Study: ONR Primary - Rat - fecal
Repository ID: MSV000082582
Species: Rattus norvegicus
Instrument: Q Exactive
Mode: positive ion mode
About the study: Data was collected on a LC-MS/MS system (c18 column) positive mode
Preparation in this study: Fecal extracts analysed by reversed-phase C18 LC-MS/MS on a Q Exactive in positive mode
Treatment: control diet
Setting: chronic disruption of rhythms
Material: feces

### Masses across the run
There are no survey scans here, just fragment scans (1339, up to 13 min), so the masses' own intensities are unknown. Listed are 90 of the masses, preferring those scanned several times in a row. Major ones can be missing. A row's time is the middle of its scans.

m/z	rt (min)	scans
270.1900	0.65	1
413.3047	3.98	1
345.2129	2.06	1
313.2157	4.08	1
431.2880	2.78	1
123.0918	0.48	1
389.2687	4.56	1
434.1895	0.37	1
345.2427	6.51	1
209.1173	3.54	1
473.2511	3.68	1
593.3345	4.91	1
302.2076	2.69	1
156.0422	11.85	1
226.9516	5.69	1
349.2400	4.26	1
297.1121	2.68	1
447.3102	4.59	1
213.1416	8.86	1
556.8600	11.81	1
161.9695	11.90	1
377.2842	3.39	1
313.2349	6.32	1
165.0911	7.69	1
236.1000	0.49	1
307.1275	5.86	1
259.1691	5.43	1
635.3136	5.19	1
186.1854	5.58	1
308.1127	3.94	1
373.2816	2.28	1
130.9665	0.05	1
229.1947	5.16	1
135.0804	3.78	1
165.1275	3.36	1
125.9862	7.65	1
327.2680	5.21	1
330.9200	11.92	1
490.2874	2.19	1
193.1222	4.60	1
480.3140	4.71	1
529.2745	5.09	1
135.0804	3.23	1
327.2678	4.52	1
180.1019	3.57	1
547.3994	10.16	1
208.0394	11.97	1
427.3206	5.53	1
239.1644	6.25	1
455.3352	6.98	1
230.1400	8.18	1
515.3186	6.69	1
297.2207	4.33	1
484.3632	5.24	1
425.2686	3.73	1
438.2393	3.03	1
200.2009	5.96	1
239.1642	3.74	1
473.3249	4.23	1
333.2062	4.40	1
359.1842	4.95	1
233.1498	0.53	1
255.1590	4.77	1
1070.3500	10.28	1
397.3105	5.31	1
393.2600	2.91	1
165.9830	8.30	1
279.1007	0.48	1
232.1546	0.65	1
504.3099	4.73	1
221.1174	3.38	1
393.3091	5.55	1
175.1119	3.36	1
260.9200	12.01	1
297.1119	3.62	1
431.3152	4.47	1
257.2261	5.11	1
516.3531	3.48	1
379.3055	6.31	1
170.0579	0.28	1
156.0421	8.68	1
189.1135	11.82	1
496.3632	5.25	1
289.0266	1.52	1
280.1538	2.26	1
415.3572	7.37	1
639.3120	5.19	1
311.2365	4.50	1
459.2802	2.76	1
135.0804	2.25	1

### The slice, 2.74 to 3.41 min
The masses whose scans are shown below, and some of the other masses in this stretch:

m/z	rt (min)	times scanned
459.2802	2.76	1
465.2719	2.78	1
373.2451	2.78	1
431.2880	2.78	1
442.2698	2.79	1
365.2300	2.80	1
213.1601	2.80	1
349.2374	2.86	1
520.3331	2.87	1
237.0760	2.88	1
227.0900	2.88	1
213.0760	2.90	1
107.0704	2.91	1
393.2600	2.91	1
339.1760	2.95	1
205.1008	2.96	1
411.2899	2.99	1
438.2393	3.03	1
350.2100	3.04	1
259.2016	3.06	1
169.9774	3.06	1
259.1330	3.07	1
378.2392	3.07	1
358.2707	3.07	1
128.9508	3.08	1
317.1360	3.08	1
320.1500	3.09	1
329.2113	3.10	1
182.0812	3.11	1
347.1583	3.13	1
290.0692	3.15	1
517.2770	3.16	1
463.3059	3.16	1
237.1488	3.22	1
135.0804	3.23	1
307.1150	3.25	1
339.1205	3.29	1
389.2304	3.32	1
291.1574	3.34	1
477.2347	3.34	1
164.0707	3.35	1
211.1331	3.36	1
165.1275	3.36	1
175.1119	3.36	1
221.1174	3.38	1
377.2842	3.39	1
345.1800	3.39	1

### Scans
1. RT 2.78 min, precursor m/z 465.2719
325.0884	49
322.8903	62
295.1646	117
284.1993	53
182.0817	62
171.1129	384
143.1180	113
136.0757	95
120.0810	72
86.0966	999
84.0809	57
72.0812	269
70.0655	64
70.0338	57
C23H37N4O6+; most likely C23H36N4O6 as [M+H]+. No structure assigned.
Assigned peaks:
295.1646: C15H23N2O4+
182.0817: C9H12NO3+
171.1129: C8H15N2O2+
143.1180: C7H15N2O+
136.0757: C8H10NO+
120.0810: C8H10N+
86.0966: C5H12N+
84.0809: C5H10N+
72.0812: C4H10N+
70.0655: C4H8N+

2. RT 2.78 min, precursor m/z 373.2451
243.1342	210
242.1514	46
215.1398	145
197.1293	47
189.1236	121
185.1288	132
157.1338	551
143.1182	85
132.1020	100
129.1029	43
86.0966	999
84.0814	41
C17H33N4O5+; most likely C17H32N4O5 as [M+H]+. No structure assigned.
Assigned peaks:
243.1342: C11H19N2O4+
215.1398: C10H19N2O3+
197.1293: C10H17N2O2+
189.1236: C8H17N2O3+
185.1288: C9H17N2O2+
157.1338: C8H17N2O+
143.1182: C7H15N2O+
132.1020: C6H14NO2+
129.1029: C6H13N2O+
86.0966: C5H12N+
84.0814: C5H10N+

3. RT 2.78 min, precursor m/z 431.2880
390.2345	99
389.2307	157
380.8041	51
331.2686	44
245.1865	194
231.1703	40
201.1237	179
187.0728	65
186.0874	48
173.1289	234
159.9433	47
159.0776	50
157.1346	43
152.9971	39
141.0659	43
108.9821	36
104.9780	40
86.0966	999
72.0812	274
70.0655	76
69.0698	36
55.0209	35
C20H39N4O6+; most likely C20H38N4O6 as [M+H]+. No structure assigned.
Assigned peaks:
245.1865: C12H25N2O3+
231.1703: C11H23N2O3+
201.1237: C9H17N2O3+
186.0874: C7H12N3O3+
173.1289: C8H17N2O2+
159.0776: C6H11N2O3+
157.1346: C8H17N2O+
141.0659: C6H9N2O2+
86.0966: C5H12N+
72.0812: C4H10N+
70.0655: C4H8N+

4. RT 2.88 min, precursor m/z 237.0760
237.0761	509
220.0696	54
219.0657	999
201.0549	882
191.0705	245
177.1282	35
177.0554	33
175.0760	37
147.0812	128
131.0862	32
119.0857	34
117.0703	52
C12H13O5+; most likely C12H12O5 as [M+H]+. No structure assigned.
Assigned peaks:
237.0761: C12H13O5+ (precursor)
219.0657: C12H11O4+
201.0549: C12H9O3+
191.0705: C11H11O3+
147.0812: C10H11O+
117.0703: C9H9+

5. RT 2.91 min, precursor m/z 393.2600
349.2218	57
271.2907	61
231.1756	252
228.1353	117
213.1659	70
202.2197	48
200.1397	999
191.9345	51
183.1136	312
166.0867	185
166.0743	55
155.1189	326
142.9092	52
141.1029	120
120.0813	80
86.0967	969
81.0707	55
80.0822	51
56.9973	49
Small ions: 141.1029 C7H13N2O+, 120.0813 C8H10N+, 86.0967 C5H12N+, 81.0707 C6H9+.

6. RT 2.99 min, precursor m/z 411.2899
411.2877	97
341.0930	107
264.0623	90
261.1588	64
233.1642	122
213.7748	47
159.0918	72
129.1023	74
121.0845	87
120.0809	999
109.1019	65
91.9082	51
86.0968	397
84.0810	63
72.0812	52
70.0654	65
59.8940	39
Small ions: 159.0918 C10H11N2+, 129.1023 C6H13N2O+, 120.0809 C8H10N+, 109.1019 C8H13+, 86.0968 C5H12N+, 84.0810 C5H10N+, 72.0812 C4H10N+, 70.0654 C4H8N+.

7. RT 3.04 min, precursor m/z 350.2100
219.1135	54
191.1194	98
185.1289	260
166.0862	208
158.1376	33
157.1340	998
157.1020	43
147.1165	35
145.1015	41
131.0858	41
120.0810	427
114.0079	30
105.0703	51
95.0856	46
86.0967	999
Small ions: 157.1340 C8H17N2O+, 120.0810 C8H10N+, 105.0703 C8H9+, 86.0967 C5H12N+.

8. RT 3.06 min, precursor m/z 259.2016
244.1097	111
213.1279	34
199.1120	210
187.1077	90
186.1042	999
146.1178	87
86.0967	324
C13H27N2O3+; most likely C13H26N2O3 as [M+H]+. No structure assigned. Much of the strong signal is not assigned to this ion.

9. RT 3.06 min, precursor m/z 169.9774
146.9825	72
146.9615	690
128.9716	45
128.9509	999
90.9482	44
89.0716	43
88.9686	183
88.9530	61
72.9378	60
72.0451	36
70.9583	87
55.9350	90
Reads as inorganic or metal-containing ion.

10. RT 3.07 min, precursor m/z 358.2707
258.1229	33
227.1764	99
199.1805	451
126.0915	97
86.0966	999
C18H36N3O4+; most likely C18H35N3O4 as [M+H]+. No structure assigned.
Chance of each structure for C18H35N3O4 [M+H]+:
Leu-leu-leu, CC(C)CC(N)C(=O)NC(CC(C)C)C(=O)NC(CC(C)C)C(=O)O, p=0.15
Ile-Ile-Ile, CCC(C)C(N)C(=O)NC(C(=O)NC(C(=O)O)C(C)CC)C(C)CC, p=0.04
other, p=0.81
Assigned peaks:
227.1764: C12H23N2O2+
199.1805: C11H23N2O+
126.0915: C7H12NO+
86.0966: C5H12N+

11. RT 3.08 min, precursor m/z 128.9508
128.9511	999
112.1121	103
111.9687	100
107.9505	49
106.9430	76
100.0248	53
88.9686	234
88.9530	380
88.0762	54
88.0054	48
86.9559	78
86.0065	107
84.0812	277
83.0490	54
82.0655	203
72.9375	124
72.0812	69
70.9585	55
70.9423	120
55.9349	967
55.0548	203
Reads as inorganic or metal-containing ion.

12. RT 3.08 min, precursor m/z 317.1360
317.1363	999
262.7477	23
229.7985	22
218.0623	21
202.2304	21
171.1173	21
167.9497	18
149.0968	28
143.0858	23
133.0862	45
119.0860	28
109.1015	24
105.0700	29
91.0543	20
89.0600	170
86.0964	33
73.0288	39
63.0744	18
Small ions: 171.1173 C13H15+, 149.0968 C10H13O+, 143.0858 C11H11+, 133.0862 C6H13O3+, 119.0860 C9H11+, 109.1015 C8H13+, 105.0700 C8H9+, 91.0543 C7H7+, 89.0600 C4H9O2+, 86.0964 C5H12N+, 73.0288 C3H5O2+.

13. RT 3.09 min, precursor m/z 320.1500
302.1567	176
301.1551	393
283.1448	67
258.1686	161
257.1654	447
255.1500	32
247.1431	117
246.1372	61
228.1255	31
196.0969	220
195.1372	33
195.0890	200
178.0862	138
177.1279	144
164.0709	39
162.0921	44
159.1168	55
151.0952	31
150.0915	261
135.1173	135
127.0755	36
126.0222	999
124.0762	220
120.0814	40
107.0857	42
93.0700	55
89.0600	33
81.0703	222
Tentative composition C17H22NO5+. The call may need more than this one scan.

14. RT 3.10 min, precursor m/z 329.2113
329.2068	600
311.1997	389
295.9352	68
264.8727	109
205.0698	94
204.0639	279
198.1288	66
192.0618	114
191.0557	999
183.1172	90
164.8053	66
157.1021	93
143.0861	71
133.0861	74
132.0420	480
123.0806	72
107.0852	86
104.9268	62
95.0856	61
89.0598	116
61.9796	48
Ion formula C21H29O3+; adduct and structure open.

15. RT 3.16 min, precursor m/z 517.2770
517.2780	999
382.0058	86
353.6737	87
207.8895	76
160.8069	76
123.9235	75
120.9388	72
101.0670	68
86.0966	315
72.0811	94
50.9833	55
Small ions: 86.0966 C5H12N+, 72.0811 C4H10N+.

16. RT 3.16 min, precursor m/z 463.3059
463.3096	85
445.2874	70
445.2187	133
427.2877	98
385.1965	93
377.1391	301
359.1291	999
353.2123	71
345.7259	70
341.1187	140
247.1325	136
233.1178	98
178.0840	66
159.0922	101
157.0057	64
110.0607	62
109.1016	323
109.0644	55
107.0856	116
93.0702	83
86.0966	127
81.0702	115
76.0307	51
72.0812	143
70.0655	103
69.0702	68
Small ions: 159.0922 C10H11N2+, 110.0607 C6H8NO+, 109.1016 C8H13+, 107.0856 C8H11+, 93.0702 C7H9+, 86.0966 C5H12N+, 81.0702 C6H9+, 72.0812 C4H10N+, 70.0655 C4H8N+, 69.0702 C5H9+.

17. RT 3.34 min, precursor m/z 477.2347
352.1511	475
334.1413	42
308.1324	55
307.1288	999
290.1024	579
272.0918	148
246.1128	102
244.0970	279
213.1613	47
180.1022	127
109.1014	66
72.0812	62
Tentative formulas, best first: C23H33N4O7+, score 0.13. Small ions: 109.1014 C8H13+, 72.0812 C4H10N+.

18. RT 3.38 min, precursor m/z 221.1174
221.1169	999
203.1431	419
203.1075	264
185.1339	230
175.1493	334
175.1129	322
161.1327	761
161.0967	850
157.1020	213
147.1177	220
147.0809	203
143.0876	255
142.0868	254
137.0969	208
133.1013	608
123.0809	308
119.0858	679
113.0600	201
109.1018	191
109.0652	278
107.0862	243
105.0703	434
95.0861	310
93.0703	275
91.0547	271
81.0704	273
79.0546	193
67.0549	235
Ion formula C13H17O3+; adduct and structure open.
Assigned peaks:
221.1169: C13H17O3+ (precursor)
203.1075: C13H15O2+
175.1129: C12H15O+
161.0967: C11H13O+
157.1020: C12H13+
147.1177: C11H15+
147.0809: C10H11O+
137.0969: C9H13O+
133.1013: C10H13+
123.0809: C8H11O+
119.0858: C9H11+
113.0600: C6H9O2+
109.1018: C8H13+
109.0652: C7H9O+
107.0862: C8H11+
105.0703: C8H9+
95.0861: C7H11+
93.0703: C7H9+
91.0547: C7H7+
81.0704: C6H9+
79.0546: C6H7+
67.0549: C5H7+

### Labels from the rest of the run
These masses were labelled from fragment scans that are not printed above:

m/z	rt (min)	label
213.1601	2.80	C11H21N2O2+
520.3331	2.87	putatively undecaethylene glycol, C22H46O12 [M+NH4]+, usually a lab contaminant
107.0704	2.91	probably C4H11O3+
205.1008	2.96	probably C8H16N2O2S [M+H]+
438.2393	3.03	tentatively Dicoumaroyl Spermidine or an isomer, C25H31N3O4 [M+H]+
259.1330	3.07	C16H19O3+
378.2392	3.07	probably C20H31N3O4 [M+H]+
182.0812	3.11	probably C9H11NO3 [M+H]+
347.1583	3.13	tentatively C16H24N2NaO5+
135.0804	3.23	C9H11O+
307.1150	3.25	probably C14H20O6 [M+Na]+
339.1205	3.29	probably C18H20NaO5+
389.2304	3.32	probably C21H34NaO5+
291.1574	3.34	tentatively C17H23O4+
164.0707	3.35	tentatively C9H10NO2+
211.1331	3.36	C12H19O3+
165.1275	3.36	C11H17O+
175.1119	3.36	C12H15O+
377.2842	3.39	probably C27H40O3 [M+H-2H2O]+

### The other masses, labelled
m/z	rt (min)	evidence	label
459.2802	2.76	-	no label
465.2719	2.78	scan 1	probably C23H36N4O6 [M+H]+
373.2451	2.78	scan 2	probably C17H32N4O5 [M+H]+
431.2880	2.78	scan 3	probably C20H38N4O6 [M+H]+
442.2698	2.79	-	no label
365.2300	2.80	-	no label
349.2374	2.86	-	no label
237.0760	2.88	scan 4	probably C12H12O5 [M+H]+
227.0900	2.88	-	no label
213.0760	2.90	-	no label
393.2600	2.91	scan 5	no label
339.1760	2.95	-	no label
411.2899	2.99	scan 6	no label
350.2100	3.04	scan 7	no label
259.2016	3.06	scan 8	probably C13H26N2O3 [M+H]+ (the spectrum may be mixed)
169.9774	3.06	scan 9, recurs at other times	probably an inorganic or metal-containing ion (perhaps background, or a peak's tail)
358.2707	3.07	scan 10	probably C18H35N3O4 [M+H]+
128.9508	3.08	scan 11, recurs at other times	probably an inorganic or metal-containing ion (perhaps background, or a peak's tail)
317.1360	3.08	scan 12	no label
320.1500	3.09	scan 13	tentatively C17H22NO5+
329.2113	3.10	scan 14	probably C21H29O3+
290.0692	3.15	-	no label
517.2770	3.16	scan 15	no label
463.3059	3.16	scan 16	no label
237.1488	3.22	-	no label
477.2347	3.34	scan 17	no label
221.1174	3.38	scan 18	C13H17O3+
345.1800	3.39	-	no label